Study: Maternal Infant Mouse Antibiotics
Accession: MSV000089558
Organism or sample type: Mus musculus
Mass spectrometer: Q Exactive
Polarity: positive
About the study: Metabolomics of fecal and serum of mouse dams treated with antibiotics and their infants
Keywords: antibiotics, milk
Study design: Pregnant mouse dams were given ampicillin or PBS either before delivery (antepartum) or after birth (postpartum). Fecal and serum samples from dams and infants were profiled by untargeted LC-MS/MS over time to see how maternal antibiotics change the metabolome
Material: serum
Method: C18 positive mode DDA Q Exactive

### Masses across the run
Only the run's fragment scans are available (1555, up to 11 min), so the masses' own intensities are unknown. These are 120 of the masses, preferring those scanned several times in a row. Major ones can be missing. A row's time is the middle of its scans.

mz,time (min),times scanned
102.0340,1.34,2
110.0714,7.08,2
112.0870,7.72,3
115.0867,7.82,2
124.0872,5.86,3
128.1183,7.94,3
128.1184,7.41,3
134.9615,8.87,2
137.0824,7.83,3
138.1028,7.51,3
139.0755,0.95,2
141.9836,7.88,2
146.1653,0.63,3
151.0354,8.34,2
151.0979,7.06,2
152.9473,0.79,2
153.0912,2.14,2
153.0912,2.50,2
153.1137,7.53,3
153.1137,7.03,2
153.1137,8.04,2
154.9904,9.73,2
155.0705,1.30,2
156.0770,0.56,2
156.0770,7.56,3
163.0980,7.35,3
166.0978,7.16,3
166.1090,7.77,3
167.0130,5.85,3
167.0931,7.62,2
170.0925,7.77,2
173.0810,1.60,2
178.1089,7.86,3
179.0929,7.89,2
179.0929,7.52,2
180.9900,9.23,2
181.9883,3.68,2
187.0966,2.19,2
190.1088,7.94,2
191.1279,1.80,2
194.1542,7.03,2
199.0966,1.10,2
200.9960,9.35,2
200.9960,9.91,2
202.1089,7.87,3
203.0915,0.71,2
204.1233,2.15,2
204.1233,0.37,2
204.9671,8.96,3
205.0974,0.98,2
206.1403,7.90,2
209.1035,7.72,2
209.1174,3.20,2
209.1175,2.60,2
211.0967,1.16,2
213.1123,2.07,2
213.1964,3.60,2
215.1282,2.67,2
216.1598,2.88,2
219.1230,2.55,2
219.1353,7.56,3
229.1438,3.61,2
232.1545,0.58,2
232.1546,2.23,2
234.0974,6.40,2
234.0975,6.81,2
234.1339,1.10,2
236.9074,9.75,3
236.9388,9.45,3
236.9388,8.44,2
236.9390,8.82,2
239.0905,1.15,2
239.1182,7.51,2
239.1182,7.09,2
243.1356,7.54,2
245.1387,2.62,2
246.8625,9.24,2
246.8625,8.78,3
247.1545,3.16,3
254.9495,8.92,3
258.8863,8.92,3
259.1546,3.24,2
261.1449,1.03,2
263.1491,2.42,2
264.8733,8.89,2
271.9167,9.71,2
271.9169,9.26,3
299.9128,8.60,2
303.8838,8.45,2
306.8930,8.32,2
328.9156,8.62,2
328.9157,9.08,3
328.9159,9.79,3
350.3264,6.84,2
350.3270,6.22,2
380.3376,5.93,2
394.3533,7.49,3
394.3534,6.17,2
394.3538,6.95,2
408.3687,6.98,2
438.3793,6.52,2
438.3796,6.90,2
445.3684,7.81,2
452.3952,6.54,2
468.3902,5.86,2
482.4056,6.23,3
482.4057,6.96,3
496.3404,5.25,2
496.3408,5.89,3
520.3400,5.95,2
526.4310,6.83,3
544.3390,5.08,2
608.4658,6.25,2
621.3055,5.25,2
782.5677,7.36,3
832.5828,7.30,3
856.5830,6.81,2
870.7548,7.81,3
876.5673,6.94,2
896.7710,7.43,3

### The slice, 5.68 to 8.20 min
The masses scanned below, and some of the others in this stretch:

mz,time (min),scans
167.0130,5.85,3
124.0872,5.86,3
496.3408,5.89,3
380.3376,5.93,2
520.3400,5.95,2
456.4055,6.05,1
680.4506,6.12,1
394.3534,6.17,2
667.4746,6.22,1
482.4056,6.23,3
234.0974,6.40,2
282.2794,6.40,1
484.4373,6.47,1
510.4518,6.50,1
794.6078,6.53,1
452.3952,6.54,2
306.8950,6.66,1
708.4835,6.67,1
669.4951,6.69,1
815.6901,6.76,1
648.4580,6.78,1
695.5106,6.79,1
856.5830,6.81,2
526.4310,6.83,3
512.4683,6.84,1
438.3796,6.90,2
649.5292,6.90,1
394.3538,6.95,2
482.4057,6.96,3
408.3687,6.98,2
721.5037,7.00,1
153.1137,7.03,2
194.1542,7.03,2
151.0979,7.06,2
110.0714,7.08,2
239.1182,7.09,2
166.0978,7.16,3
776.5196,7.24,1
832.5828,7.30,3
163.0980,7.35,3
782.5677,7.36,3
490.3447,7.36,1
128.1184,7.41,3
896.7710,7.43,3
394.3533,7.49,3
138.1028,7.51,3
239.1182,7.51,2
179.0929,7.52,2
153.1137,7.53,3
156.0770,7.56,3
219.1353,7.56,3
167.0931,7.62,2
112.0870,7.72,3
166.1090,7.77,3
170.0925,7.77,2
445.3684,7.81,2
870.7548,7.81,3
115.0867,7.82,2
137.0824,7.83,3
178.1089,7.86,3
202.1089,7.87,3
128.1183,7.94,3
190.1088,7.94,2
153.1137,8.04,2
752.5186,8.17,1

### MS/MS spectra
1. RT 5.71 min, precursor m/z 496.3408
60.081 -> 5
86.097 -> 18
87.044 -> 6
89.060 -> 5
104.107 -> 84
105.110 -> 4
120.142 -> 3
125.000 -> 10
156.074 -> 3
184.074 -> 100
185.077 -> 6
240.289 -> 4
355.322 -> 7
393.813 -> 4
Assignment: Composition C24H51NO7P+; not identified further. (p = 1.00).
Peak assignments:
355.322 C22H43O3+
184.074 C5H15NO4P+
125.000 C2H6O4P+
104.107 C5H14NO+
87.044 C4H7O2+
86.097 C5H12N+
60.081 C3H10N+

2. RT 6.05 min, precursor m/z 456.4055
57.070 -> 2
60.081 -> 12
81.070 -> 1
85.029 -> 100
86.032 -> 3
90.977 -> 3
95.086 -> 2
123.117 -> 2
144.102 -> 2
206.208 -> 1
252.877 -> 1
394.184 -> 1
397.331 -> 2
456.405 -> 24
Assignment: Fragments are those of a acylcarnitine. Mass fits CAR 20:0, C27H53NO4, as [M+H]+.
Peak assignments:
456.405 precursor
85.029 C4H5O2+
60.081 C3H10N+

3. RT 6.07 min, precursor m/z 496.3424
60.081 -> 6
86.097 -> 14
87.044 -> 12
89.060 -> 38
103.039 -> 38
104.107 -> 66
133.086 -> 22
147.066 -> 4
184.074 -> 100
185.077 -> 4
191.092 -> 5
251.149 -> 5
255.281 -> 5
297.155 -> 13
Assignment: Composition C24H51NO7P+; not identified further. (p = 0.99). Class: Glycerophospholipids.
Peak assignments:
184.074 C5H15NO4P+
147.066 C6H11O4+
104.107 C5H14NO+
103.039 C4H7O3+
87.044 C4H7O2+
86.097 C5H12N+
60.081 C3H10N+

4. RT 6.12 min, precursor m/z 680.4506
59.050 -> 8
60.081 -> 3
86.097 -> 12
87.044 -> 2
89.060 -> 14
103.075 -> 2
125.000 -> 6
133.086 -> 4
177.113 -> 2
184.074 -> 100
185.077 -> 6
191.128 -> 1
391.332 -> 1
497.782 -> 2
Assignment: Lipid PC 26:1;O2 (C34H67NO10P, [M]+); chains and positions are not fixed. (p = 0.96).
Peak assignments:
184.074 C5H15NO4P+
125.000 C2H6O4P+
86.097 C5H12N+
59.050 C3H7O+

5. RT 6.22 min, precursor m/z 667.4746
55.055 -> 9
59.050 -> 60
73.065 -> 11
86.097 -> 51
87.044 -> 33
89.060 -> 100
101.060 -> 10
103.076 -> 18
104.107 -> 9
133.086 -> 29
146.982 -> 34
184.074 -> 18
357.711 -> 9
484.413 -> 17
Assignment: Tentative composition C34H69NO9P+. The selected precursor is its M+1 isotope peak. (p = 0.70)

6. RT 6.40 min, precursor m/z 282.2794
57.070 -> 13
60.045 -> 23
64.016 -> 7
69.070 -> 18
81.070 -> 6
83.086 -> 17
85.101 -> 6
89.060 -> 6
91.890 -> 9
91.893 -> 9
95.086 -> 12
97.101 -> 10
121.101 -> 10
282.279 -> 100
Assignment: Composition C18H36NO+; not identified further. (p = 0.99).
Peak assignments:
282.279 precursor
121.101 C9H13+
97.101 C7H13+
95.086 C7H11+
85.101 C6H13+
83.086 C6H11+
81.070 C6H9+
69.070 C5H9+
60.045 C2H6NO+
57.070 C4H9+

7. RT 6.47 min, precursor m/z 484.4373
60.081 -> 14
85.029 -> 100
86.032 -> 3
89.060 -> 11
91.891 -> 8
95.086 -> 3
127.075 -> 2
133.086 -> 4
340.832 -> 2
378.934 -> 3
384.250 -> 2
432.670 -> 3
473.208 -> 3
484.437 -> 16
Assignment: Composition C29H58NO4+; not identified further. (p = 1.00). Class: Fatty Acyls.
Peak assignments:
484.437 precursor
85.029 C4H5O2+
60.081 C3H10N+

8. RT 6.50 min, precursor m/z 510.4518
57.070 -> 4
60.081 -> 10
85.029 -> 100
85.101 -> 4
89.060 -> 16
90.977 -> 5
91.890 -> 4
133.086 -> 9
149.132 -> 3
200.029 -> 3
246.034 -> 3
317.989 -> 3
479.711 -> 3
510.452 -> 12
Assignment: Composition C31H60NO4+; not identified further. (p = 0.99). Class: Fatty Acyls.
Peak assignments:
510.452 precursor
85.101 C6H13+
85.029 C4H5O2+
60.081 C3H10N+

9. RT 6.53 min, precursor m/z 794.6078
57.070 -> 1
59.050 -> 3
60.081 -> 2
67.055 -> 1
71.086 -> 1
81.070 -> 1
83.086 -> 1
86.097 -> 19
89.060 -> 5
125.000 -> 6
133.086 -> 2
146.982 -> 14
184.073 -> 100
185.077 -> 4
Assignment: C46H85NO7P+; most likely C46H84NO7P as [M+H]+. No structure assigned. (p = 0.95). Class: Glycerophospholipids.
Peak assignments:
184.073 C5H15NO4P+
125.000 C2H6O4P+
86.097 C5H12N+

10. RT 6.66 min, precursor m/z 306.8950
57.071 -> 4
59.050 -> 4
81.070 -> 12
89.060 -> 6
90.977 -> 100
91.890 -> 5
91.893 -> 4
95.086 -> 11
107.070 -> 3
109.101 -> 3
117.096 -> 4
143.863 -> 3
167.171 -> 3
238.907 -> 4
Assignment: Low-mass fragments fit 95.086 C7H11+, 89.060 C4H9O2+, 81.070 C6H9+.

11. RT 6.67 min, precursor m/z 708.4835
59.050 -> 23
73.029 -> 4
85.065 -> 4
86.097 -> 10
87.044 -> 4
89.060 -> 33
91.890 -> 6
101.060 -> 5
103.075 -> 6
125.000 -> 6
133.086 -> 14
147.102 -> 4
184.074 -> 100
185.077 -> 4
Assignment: Composition C36H71NO10P+; not identified further. (p = 0.97). Class: Glycerophospholipids.
Peak assignments:
184.074 C5H15NO4P+
125.000 C2H6O4P+
103.075 C5H11O2+
101.060 C5H9O2+
87.044 C4H7O2+
86.097 C5H12N+
59.050 C3H7O+

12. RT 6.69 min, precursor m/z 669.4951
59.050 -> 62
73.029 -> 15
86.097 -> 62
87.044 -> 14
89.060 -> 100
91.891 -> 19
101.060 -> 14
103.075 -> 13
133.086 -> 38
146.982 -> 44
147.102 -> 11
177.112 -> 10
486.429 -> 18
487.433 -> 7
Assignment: Lipid SM 30:1;O2 (C35H71N2O6P, [M+Na]+); chains and positions are not fixed. Another ion of the same compound would help confirm this. (p = 0.90).
Peak assignments:
486.429 C30H57NNaO2+
147.102 C7H15O3+
146.982 C2H5NaO4P+
103.075 C5H11O2+
101.060 C5H9O2+
87.044 C4H7O2+
86.097 C5H12N+
73.029 C3H5O2+
59.050 C3H7O+

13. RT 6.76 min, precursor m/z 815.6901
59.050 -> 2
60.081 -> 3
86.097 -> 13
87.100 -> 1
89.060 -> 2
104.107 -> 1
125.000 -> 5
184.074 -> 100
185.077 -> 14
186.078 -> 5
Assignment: Likely the lipid SM 42:2;O2 (C47H93N2O6P, [M+H]+). The selected precursor is its M+2 isotope peak. (p = 0.89)

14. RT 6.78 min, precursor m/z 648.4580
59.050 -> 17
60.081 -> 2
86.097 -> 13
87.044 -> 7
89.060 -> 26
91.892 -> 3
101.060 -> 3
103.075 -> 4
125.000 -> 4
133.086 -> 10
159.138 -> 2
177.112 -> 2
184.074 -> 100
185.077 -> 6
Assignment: Tentative composition C32H68NNaO8P+. Another ion of the same compound would help confirm this. (p = 0.65).
Peak assignments:
103.075 C5H11O2+
87.044 C4H7O2+
86.097 C5H12N+
59.050 C3H7O+

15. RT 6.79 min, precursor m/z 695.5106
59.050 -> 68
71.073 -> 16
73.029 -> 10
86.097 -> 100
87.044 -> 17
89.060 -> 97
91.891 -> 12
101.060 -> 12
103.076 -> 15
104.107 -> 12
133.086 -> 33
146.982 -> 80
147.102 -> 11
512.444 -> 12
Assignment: Likely the lipid SM 32:2;O2 (C37H73N2O6P, [M+Na]+). Another ion of the same compound would help confirm this. (p = 0.87).
Peak assignments:
512.444 C32H59NNaO2+
147.102 C7H15O3+
146.982 C2H5NaO4P+
104.107 C5H14NO+
103.076 C5H11O2+
101.060 C5H9O2+
87.044 C4H7O2+
86.097 C5H12N+
73.029 C3H5O2+
59.050 C3H7O+

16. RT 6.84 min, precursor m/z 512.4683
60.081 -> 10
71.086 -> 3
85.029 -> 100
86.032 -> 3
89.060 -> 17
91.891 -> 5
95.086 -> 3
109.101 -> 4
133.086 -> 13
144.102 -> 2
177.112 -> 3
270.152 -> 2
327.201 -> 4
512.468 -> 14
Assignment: Composition C31H62NO4+; not identified further. (p = 0.99). Class: Fatty Acyls.
Peak assignments:
512.468 precursor
85.029 C4H5O2+
60.081 C3H10N+

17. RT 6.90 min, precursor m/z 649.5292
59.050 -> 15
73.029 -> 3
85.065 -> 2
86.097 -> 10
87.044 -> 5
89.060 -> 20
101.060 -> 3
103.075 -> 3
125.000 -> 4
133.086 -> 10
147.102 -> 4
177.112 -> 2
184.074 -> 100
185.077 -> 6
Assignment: [M+H]+ of SM 30:0;O2, C35H73N2O6P (rule-based lipid annotation).
Peak assignments:
184.074 C5H15NO4P+
147.102 C7H15O3+
87.044 C4H7O2+
86.097 C5H12N+
59.050 C3H7O+

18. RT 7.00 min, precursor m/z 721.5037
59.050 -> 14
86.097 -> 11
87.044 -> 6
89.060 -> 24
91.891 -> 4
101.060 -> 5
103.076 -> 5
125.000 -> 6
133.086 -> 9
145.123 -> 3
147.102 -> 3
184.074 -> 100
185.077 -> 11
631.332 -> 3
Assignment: Low-mass fragments fit 133.086 C6H13O3+, 101.060 C5H9O2+, 89.060 C4H9O2+, 87.044 C4H7O2+, 86.097 C5H12N+, 59.050 C3H7O+.

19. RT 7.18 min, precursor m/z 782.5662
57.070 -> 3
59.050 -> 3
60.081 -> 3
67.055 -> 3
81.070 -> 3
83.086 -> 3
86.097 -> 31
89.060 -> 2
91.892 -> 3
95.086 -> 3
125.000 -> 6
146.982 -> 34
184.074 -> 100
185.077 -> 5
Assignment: Composition C42H82NNaO8P+; not identified further. (p = 0.95). Class: Glycerophospholipids.
Peak assignments:
146.982 C2H5NaO4P+
86.097 C5H12N+

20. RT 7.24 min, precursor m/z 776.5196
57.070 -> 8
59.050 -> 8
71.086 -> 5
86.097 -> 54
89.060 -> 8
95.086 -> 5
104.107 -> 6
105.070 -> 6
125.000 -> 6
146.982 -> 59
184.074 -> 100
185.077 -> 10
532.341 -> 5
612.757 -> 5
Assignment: Low-mass fragments fit 105.070 C8H9+, 104.107 C5H14NO+, 95.086 C7H11+, 89.060 C4H9O2+, 86.097 C5H12N+, 71.086 C5H11+, 59.050 C3H7O+, 57.070 C4H9+.

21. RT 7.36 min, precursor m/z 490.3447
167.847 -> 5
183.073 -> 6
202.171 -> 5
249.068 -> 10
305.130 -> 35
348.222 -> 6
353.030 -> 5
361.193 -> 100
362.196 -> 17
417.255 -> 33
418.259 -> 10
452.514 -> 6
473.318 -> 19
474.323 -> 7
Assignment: Composition C29H49NO3P+; not identified further. Another ion of the same compound would help confirm this. (p = 0.96).
Peak assignments:
473.318 C29H46O3P+ (NH3 lost)
417.255 C25H38O3P+ (C4H11N lost)
361.193 C21H30O3P+
305.130 C17H22O3P+
249.068 C13H14O3P+

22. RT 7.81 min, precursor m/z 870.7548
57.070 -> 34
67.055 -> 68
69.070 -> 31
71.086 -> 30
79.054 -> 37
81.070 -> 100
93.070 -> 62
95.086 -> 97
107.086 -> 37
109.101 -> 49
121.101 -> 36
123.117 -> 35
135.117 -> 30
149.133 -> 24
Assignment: C55H100NO6+; most likely C55H96O6 as [M+NH4]+. No structure assigned. (p = 0.93).
Peak assignments:
149.133 C11H17+
135.117 C10H15+
123.117 C9H15+
121.101 C9H13+
109.101 C8H13+
107.086 C8H11+
95.086 C7H11+
93.070 C7H9+
81.070 C6H9+
79.054 C6H7+
71.086 C5H11+
69.070 C5H9+
67.055 C5H7+
57.070 C4H9+

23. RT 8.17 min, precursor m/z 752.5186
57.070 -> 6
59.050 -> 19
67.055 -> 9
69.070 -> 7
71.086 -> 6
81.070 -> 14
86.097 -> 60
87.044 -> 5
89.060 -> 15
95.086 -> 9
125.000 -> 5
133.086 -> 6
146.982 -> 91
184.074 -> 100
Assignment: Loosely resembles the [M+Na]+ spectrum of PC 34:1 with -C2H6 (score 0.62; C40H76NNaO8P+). Low-mass fragments fit 133.086 C6H13O3+, 95.086 C7H11+, 89.060 C4H9O2+, 86.097 C5H12N+, 81.070 C6H9+, 71.086 C5H11+, 69.070 C5H9+, 67.055 C5H7+, 59.050 C3H7O+, 57.070 C4H9+.

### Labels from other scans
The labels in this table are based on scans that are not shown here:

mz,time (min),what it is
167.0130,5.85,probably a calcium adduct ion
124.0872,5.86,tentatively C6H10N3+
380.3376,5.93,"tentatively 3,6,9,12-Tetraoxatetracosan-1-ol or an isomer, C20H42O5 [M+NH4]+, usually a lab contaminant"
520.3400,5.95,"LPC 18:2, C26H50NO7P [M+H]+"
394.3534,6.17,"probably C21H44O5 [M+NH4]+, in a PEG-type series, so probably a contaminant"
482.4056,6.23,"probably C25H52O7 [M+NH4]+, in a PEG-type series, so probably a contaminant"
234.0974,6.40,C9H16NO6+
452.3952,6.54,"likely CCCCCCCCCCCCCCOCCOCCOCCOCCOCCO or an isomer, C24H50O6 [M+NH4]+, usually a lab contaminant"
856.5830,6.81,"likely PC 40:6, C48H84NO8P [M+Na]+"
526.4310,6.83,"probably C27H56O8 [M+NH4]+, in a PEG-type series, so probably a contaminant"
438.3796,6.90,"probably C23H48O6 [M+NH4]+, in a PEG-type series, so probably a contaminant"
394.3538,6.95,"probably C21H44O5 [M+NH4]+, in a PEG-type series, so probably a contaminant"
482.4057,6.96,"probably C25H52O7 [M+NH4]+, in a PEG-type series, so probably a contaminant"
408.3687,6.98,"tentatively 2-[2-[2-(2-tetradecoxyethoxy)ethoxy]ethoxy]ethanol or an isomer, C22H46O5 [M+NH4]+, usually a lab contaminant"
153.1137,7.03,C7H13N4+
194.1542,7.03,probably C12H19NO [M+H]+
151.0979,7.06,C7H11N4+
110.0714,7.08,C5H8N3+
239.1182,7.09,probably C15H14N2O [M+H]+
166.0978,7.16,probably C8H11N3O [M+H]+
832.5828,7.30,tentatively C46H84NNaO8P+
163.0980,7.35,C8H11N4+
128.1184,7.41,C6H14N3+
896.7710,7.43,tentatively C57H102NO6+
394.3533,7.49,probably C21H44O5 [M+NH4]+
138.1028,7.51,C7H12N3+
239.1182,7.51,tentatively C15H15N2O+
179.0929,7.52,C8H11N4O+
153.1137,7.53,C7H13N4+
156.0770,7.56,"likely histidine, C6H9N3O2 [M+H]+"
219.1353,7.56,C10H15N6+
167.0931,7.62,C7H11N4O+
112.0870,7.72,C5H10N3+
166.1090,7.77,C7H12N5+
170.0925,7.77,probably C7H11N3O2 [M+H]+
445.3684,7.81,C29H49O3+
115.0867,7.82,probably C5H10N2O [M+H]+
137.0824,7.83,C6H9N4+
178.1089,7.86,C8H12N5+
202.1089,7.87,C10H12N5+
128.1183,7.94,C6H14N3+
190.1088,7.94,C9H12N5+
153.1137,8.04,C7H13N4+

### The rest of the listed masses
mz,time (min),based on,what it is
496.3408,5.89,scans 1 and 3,C24H51NO7P+
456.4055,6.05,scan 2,"CAR 20:0, C27H53NO4 [M+H]+"
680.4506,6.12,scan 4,"PC 26:1;O2, C34H67NO10P [M]+"
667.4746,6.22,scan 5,perhaps an isotope peak of C34H69NO9P+
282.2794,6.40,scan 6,C18H36NO+
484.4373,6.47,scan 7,C29H58NO4+
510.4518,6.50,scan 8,C31H60NO4+
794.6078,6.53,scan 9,probably C46H84NO7P [M+H]+
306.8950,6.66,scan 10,not assigned
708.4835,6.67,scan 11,C36H71NO10P+
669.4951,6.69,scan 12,"likely SM 30:1;O2, C35H71N2O6P [M+Na]+"
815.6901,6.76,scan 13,perhaps an isotope peak of C47H94N2O6P+
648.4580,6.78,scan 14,tentatively C32H68NNaO8P+
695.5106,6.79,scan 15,"likely SM 32:2;O2, C37H73N2O6P [M+Na]+"
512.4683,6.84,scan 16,C31H62NO4+
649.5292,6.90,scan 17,"SM 30:0;O2, C35H73N2O6P [M+H]+"
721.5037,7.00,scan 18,not assigned
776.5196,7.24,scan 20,not assigned
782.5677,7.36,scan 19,C42H82NNaO8P+
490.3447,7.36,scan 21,probably C29H49NO3P+
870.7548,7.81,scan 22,probably C55H96O6 [M+NH4]+
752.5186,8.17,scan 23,not assigned